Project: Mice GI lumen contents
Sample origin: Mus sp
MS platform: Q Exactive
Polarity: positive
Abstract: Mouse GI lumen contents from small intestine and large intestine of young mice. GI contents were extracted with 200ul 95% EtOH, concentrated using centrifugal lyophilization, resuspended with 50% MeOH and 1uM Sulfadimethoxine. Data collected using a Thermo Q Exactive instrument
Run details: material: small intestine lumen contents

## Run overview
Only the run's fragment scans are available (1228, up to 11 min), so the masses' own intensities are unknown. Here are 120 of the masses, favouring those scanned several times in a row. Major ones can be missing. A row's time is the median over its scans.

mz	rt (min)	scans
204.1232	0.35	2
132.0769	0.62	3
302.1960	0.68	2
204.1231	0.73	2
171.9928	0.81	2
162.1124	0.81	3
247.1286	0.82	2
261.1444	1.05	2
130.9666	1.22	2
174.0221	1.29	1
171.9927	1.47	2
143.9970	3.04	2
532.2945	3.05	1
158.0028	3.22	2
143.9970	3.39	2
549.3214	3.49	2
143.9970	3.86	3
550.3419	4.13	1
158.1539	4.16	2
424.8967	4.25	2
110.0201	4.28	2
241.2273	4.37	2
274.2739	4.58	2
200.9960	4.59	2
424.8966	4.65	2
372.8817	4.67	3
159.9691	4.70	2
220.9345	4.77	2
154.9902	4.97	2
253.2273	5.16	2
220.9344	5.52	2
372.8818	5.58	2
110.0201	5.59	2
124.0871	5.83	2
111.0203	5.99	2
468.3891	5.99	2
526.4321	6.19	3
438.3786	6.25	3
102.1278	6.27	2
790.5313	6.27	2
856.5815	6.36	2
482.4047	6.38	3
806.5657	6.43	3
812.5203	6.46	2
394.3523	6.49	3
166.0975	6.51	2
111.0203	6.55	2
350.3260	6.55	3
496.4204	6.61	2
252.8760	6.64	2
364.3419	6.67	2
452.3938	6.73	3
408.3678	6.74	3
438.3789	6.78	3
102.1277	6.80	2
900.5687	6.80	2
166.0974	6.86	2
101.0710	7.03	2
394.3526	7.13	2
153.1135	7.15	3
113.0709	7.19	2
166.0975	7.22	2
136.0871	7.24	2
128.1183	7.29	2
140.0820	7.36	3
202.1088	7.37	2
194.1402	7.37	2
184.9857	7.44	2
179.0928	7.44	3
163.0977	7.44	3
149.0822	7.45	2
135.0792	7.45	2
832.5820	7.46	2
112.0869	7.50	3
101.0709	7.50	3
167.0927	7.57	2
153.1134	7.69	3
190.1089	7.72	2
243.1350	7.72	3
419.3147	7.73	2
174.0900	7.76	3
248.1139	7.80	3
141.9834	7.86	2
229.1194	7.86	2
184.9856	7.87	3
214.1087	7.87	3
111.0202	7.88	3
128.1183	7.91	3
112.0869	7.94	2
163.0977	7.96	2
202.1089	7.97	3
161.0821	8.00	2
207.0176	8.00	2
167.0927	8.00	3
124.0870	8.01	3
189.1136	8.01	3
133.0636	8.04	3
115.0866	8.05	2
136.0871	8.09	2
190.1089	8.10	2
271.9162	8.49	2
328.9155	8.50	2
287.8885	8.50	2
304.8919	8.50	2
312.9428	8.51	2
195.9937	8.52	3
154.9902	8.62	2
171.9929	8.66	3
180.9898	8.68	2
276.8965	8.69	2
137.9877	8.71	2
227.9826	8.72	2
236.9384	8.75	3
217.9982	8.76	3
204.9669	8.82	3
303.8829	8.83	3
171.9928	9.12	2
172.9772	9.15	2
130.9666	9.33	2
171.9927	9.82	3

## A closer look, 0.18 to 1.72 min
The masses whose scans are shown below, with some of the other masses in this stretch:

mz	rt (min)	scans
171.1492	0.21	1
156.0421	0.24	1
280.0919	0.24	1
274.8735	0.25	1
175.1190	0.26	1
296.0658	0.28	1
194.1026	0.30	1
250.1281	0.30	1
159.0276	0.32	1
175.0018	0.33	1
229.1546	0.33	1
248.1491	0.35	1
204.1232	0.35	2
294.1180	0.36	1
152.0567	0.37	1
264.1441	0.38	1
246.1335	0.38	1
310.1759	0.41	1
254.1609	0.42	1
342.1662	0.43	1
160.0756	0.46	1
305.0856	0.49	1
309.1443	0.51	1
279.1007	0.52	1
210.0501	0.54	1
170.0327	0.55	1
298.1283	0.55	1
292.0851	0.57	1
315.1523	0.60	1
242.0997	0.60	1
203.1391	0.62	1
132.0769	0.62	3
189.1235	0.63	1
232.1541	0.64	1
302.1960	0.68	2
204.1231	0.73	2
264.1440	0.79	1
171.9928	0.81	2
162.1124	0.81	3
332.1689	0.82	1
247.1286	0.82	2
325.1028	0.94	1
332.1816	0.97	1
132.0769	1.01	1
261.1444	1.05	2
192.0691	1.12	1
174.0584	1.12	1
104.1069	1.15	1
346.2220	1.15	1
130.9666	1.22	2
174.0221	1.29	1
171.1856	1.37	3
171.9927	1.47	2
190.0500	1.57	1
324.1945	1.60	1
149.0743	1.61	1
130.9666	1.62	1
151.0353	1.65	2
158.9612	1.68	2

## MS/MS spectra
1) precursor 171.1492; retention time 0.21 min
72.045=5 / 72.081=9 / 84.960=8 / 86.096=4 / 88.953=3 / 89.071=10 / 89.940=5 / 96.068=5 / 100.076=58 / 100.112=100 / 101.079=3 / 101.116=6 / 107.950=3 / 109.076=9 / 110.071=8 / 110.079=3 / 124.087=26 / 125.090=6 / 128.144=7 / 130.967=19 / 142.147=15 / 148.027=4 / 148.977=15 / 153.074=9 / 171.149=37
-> Ion C9H19N2O+, likely [M+H]+ of C9H18N2O; structure open. Confidence 0.84.
Peak formulas, by exact mass: 171.149 precursor; 128.144 C8H18N+; 109.076 C6H9N2+; 100.112 C6H14N+; 100.076 C5H10NO+; 89.071 C3H9N2O+; 72.081 C4H10N+; 72.045 C3H6NO+

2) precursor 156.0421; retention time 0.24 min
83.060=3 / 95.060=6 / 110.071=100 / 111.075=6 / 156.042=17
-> The ion is C5H11KNO2+. This ion alone may not settle the call. Much of the strong signal is not assigned to this ion.

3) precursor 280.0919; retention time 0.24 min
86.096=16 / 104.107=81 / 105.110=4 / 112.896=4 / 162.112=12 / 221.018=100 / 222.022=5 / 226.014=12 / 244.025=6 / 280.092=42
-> C8H20NO6P, seen as [M+Na]+; assigned to Glycero-3-phosphocholine, C[N+](C)(C)CCOP(=O)([O-])OCC(O)CO. Confidence 0.95.
Chance of each structure for C8H20NO6P [M+Na]+: 95% Glycero-3-phosphocholine, C[N+](C)(C)CCOP(=O)([O-])OCC(O)CO; 5% something else
Peak formulas, by exact mass: 280.092 precursor; 221.018 C5H11NaO6P+ (*CCOP(=O)([O-])OCC(O)CO); 162.112 C7H16NO3+; 104.107 C5H14NO+ choline; 86.096 C5H12N+

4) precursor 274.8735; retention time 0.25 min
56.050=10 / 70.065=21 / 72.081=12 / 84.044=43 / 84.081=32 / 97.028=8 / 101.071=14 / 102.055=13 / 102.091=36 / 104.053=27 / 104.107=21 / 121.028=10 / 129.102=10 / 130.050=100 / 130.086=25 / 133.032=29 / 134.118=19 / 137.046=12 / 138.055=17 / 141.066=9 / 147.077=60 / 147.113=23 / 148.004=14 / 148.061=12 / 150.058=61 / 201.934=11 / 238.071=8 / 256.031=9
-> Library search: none. No confident formula. Small ions: 72.081 C4H10N+, 70.065 C4H8N+, 56.050 C3H6N+. Often a marker: 70.065 (proline immonium); isomers are possible.

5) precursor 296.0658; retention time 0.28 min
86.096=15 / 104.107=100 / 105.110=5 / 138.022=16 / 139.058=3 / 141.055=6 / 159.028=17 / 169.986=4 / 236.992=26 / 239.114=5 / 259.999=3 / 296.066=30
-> Elutes with scan 3, and together they fit one molecule, C8H20NO6P, as [M+Na]+ there and [M+K]+ here. Likely Glycero-3-phosphocholine, C[N+](C)(C)CCOP(=O)([O-])OCC(O)CO (C8H20NO6P, [M+K]+). This ion alone may not settle the call. Confidence 0.83.
Peak formulas, by exact mass: 296.066 precursor; 236.992 C5H11KO6P+ (*CCOP(=O)([O-])OCC(O)CO); 141.055 C7H9O3+; 104.107 C5H14NO+ choline; 86.096 C5H12N+

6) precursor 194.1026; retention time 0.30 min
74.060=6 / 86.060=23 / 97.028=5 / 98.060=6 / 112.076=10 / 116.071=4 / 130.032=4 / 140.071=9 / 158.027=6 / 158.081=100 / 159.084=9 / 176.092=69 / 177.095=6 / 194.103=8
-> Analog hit: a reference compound | CC(CO)NC(C=O)C(O)C(O)C(O)CO | [M+H]+ | delta -44.0262 | -C2H4O. (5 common, 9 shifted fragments) So [M+H]+ of C7H15NO5. The scaffold is a hypothesis.
Peak formulas, by exact mass: 194.103 precursor; 176.092 C7H14NO4+; 158.081 C7H12NO3+; 140.071 C7H10NO2+; 116.071 C5H10NO2+; 112.076 C6H10NO+; 98.060 C5H8NO+; 97.028 C5H5O2+; 86.060 C4H8NO+; 74.060 C3H8NO+

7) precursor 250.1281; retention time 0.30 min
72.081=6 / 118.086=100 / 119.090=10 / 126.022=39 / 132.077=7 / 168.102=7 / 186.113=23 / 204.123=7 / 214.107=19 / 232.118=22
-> Ion C10H20NO6+, likely [M+H]+ of C10H19NO6; structure open. Confidence 0.97.
Chance of each structure for C10H19NO6 [M+H]+: 11% CC(C)C(NCC(=O)C(O)C(O)CO)C(=O)O; 8% CC(C)C(NC(=O)CC(O)C(O)CO)C(=O)O (in silico); 4% CC(C)C(NC(=O)C(O)CC(O)CO)C(=O)O (in silico); 77% something else
Peak formulas, by exact mass: 232.118 C10H18NO5+; 214.107 C10H16NO4+; 204.123 C9H18NO4+; 186.113 C9H16NO3+; 168.102 C9H14NO2+; 118.086 C5H12NO2+; 72.081 C4H10N+

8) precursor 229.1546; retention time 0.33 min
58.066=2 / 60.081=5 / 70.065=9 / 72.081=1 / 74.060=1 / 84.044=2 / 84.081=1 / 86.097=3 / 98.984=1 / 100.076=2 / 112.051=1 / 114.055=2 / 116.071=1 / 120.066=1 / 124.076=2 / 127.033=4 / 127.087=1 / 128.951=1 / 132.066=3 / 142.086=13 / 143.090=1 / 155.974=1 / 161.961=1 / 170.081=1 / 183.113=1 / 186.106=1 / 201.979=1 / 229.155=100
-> The ion is C11H21N2O3+. Confidence 1.00.
Chance of each structure for C11H20N2O3 [M]+: 27% Tmap, CC(C(=O)N1CCCC1C(=O)[O-])[N+](C)(C)C; 73% something else
Peak formulas, by exact mass: 229.155 precursor; 183.113 C9H15N2O2+; 170.081 C8H12NO3+; 142.086 C7H12NO2+; 132.066 C5H10NO3+; 127.087 C6H11N2O+; 124.076 C7H10NO+; 120.066 C4H10NO3+; 116.071 C5H10NO2+; 114.055 C5H8NO2+; 100.076 C5H10NO+; 86.097 C5H12N+; 84.081 C5H10N+; 84.044 C4H6NO+; 74.060 C3H8NO+; 72.081 C4H10N+; 70.065 C4H8N+; 60.081 C3H10N+; 58.066 C3H8N+

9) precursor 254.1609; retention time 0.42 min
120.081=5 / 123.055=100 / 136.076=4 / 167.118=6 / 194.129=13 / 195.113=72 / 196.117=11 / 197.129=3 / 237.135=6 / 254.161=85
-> The ion is C11H20N5O2+. Confidence 0.99.
Peak formulas, by exact mass: 254.161 precursor; 237.135 C11H17N4O2+; 195.113 C10H15N2O2+; 194.129 C10H16N3O+; 167.118 C9H15N2O+; 136.076 C8H10NO+; 123.055 C6H7N2O+; 120.081 C8H10N+

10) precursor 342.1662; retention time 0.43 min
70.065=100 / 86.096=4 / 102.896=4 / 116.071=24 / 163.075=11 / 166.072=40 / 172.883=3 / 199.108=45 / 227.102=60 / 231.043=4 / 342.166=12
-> Ion C15H24N3O6+, likely [M+H]+ of C15H23N3O6; structure open. Confidence 0.99.
Chance of each structure for C15H23N3O6 [M+H]+: 8% Pro-Glu-Pro, O=C(O)CCC(NC(=O)C1CCCN1)C(=O)N1CCCC1C(=O)O; 8% Glu-Pro-Pro, NC(CCC(=O)O)C(=O)N1CCCC1C(=O)N1CCCC1C(=O)O; 84% something else
Peak formulas, by exact mass: 342.166 precursor; 227.102 C10H15N2O4+; 199.108 C9H15N2O3+; 163.075 C10H11O2+; 116.071 C5H10NO2+; 70.065 C4H8N+

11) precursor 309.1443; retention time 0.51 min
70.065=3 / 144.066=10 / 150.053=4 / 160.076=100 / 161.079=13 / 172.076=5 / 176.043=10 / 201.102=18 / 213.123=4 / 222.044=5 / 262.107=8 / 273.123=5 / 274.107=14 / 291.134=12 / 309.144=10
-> Ion C15H21N2O5+, likely [M+H]+ of C15H20N2O5; structure open. Confidence 0.88.
Peak formulas, by exact mass: 309.144 precursor; 291.134 C15H19N2O4+; 274.107 C15H16NO4+; 273.123 C15H17N2O3+; 262.107 C14H16NO4+; 201.102 C12H13N2O+; 172.076 C11H10NO+; 160.076 C10H10NO+; 144.066 C6H10NO3+

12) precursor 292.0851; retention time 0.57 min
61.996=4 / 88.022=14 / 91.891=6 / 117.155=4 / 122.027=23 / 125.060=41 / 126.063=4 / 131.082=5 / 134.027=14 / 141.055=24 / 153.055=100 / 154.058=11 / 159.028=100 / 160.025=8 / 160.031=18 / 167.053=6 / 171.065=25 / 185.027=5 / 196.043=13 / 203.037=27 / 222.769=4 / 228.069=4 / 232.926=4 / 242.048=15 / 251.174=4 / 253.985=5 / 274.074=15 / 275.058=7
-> Ion C11H18NO6S+, likely [M+H]+ of C11H17NO6S; structure open. Confidence 0.95. Class: Carboxylic acids and derivatives.
Peak formulas, by exact mass: 275.058 C11H15O6S+; 274.074 C11H16NO5S+; 242.048 C10H12NO4S+; 228.069 C10H14NO3S+; 203.037 C8H11O4S+; 196.043 C9H10NO2S+; 185.027 C8H9O3S+; 171.065 C8H11O4+; 167.053 C9H11OS+; 153.055 C8H9O3+; 141.055 C7H9O3+; 134.027 C4H8NO2S+; 125.060 C7H9O2+; 122.027 C3H8NO2S+; 88.022 C3H6NS+

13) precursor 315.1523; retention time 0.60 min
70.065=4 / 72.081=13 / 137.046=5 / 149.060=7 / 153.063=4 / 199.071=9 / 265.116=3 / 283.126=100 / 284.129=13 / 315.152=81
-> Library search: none. Candidate ion formulas, none certain: C18H23N2OS+ 0.28. Mass differences fit CH4O to 283.126. Small ions: 137.046 C5H5N4O+, 72.081 C4H10N+.

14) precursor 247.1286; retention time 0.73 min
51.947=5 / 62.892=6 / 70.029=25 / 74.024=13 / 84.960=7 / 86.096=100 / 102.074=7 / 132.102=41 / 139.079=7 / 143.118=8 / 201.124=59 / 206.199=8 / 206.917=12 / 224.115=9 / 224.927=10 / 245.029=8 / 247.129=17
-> Ion C10H19N2O5+, likely [M+H]+ of C10H18N2O5; structure open. Confidence 0.95.
Chance of each structure for C10H18N2O5 [M+H]+: 43% beta-Aspartylleucine, CC(C)CC(NC(=O)CC(N)C(=O)O)C(=O)O; 3% Asp-Ile, CCC(C)C(NC(=O)C(N)CC(=O)O)C(=O)O; 54% something else
Peak formulas, by exact mass: 247.129 precursor; 201.124 C9H17N2O3+; 143.118 C7H15N2O+; 132.102 C6H14NO2+; 86.096 C5H12N+; 74.024 C2H4NO2+; 70.029 C3H4NO+

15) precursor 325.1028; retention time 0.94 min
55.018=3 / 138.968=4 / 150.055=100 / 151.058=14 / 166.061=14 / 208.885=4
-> Tentative composition C14H17N2O7+. Confidence 0.72.
Peak formulas, by exact mass: 150.055 C8H8NO2+

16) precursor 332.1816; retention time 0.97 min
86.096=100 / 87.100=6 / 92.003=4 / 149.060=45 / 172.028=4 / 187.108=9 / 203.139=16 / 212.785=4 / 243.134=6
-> Ion C14H26N3O6+, likely [M+H]+ of C14H25N3O6; structure open. Confidence 0.97.
Peak formulas, by exact mass: 243.134 C11H19N2O4+; 203.139 C9H19N2O3+; 187.108 C8H15N2O3+; 149.060 C9H9O2+; 86.096 C5H12N+

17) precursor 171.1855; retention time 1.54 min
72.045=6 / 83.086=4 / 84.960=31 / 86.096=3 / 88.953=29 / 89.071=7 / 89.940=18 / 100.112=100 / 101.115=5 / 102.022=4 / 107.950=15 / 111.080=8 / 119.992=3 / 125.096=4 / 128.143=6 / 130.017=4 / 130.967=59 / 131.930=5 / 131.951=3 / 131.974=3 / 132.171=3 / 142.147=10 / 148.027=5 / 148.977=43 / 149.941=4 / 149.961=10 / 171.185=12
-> Tentative composition C10H23N2+. Much of the strong signal is not assigned to this ion.

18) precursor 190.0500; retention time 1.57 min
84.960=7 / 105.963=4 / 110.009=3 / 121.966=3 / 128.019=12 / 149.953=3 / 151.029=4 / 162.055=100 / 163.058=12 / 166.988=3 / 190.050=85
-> Ion C10H8NO3+, likely [M+H]+ of C10H7NO3; structure open. This scan alone may not settle the call. Confidence 0.80.
Chance of each structure for C10H7NO3 [M+H]+: 27% Kynurenic acid, O=C(O)c1cc(=O)c2ccccc2[nH]1; 7% (8-hydroxyquinolin-2-yl) formate, O=COc1ccc2cccc(O)c2n1; 4% 4-acetyl-1,3-benzoxazole-2-carbaldehyde, CC(=O)c1cccc2oc(C=O)nc12; 62% something else
Peak formulas, by exact mass: 190.050 precursor; 162.055 C9H8NO2+

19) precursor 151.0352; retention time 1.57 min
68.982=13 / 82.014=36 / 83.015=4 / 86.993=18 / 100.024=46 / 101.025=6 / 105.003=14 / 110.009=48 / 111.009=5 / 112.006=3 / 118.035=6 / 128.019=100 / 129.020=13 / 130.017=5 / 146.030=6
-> Reads as magnesium adduct ion (MgC5H7N2O2+). Confidence 0.79.

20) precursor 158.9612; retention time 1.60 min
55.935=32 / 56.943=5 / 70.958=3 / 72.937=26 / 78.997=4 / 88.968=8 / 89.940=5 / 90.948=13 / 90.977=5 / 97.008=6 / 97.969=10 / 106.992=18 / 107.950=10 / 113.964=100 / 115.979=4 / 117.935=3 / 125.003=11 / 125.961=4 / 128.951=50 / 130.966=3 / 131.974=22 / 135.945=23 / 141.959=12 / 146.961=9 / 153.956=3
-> Likely inorganic or metal-containing ion. Confidence 0.80.

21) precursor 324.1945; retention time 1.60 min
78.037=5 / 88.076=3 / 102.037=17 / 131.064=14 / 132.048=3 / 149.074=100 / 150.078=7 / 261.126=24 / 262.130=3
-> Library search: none. Candidate ion formulas, none certain: C13H30N3O4S+ 0.45.

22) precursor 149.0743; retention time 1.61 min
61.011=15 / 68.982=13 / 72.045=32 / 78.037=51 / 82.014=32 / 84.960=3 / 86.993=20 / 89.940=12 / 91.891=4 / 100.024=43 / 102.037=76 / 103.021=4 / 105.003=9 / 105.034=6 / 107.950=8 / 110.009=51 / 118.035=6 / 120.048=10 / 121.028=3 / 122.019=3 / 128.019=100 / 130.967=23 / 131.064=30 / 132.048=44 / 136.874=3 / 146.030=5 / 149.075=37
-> Tentative composition C5H13N2OS+.

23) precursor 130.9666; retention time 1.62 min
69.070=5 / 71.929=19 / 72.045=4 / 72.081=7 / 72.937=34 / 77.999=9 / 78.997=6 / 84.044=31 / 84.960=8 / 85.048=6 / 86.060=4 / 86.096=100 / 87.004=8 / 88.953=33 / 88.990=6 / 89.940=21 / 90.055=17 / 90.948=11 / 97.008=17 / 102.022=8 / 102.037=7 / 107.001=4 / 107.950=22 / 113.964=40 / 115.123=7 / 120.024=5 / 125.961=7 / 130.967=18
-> Reads as iron adduct ion (FeC2H5NO2+). Confidence 0.97.

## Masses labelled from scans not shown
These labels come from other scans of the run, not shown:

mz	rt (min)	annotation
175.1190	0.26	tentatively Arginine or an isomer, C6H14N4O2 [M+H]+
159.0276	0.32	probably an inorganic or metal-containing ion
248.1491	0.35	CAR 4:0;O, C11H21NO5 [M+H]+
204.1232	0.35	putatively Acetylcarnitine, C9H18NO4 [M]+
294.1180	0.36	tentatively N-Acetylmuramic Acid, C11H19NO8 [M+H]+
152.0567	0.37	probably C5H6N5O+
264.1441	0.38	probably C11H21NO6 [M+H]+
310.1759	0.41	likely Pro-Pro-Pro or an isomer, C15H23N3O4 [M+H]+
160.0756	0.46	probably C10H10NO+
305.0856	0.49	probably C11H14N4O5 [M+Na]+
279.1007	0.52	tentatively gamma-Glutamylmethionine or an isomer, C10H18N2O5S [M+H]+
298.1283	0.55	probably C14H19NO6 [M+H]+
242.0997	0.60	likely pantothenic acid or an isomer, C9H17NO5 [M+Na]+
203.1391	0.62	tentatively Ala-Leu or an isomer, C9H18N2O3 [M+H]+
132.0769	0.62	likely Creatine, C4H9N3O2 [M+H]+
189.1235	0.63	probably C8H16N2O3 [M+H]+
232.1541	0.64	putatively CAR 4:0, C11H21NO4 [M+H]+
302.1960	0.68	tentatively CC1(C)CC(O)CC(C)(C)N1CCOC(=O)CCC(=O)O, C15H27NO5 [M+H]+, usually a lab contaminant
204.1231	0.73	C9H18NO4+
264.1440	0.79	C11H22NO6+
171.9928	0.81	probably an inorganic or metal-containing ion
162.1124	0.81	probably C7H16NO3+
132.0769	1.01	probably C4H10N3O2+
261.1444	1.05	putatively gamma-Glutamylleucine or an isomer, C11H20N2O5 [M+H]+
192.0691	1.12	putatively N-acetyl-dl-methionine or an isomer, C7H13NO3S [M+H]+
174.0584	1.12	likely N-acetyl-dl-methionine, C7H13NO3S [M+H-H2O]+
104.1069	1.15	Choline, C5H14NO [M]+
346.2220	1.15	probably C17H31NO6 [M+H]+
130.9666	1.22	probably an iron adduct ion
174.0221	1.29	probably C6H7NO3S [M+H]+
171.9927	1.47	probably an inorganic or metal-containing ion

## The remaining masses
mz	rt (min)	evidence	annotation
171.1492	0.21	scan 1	probably C9H18N2O [M+H]+
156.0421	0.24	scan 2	probably C5H11KNO2+ (the spectrum may be mixed)
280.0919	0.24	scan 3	Glycero-3-phosphocholine, C8H20NO6P [M+Na]+
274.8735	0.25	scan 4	unlabelled
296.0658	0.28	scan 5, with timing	probably [M+K]+ of the molecule that gives 280.0919 (Glycero-3-phosphocholine)
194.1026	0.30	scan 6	probably C7H15NO5 [M+H]+
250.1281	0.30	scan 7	probably C10H19NO6 [M+H]+
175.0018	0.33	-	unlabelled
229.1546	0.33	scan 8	C11H21N2O3+
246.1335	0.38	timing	probably [M+H-H2O]+ of the molecule that gives 264.1441 (C11H21NO6)
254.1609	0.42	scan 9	C11H20N5O2+
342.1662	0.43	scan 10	probably C15H23N3O6 [M+H]+
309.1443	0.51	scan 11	probably C15H20N2O5 [M+H]+
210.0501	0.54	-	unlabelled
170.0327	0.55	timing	probably [M+K]+ of the molecule that gives 132.0769 (likely Creatine)
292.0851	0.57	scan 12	probably C11H17NO6S [M+H]+
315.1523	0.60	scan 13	unlabelled
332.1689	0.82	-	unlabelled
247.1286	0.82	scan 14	probably C10H18N2O5 [M+H]+
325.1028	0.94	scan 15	tentatively C14H17N2O7+
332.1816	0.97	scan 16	probably C14H25N3O6 [M+H]+
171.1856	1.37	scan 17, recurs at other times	tentatively C10H23N2+ (the spectrum may be mixed) (perhaps background, or a peak's tail)
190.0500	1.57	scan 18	probably C10H7NO3 [M+H]+
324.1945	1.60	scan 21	unlabelled
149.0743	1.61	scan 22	tentatively C5H13N2OS+
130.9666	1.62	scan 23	probably an iron adduct ion
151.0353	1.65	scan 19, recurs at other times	probably a magnesium adduct ion (perhaps background, or a peak's tail)
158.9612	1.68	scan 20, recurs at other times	probably an inorganic or metal-containing ion (perhaps background, or a peak's tail)

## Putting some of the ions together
- At 0.24 min, 2 masses probably come from one molecule, Glycero-3-phosphocholine (C8H20NO6P): 280.0919 [M+Na]+ and 296.0658 [M+K]+.
- At 0.38 min, 2 masses probably come from one molecule, C11H21NO6: 264.1441 [M+H]+ and 246.1335 [M+H-H2O]+.
- At 0.62 min, 2 masses probably come from one molecule, likely Creatine (C4H9N3O2): 132.0769 [M+H]+ and 170.0327 [M+K]+.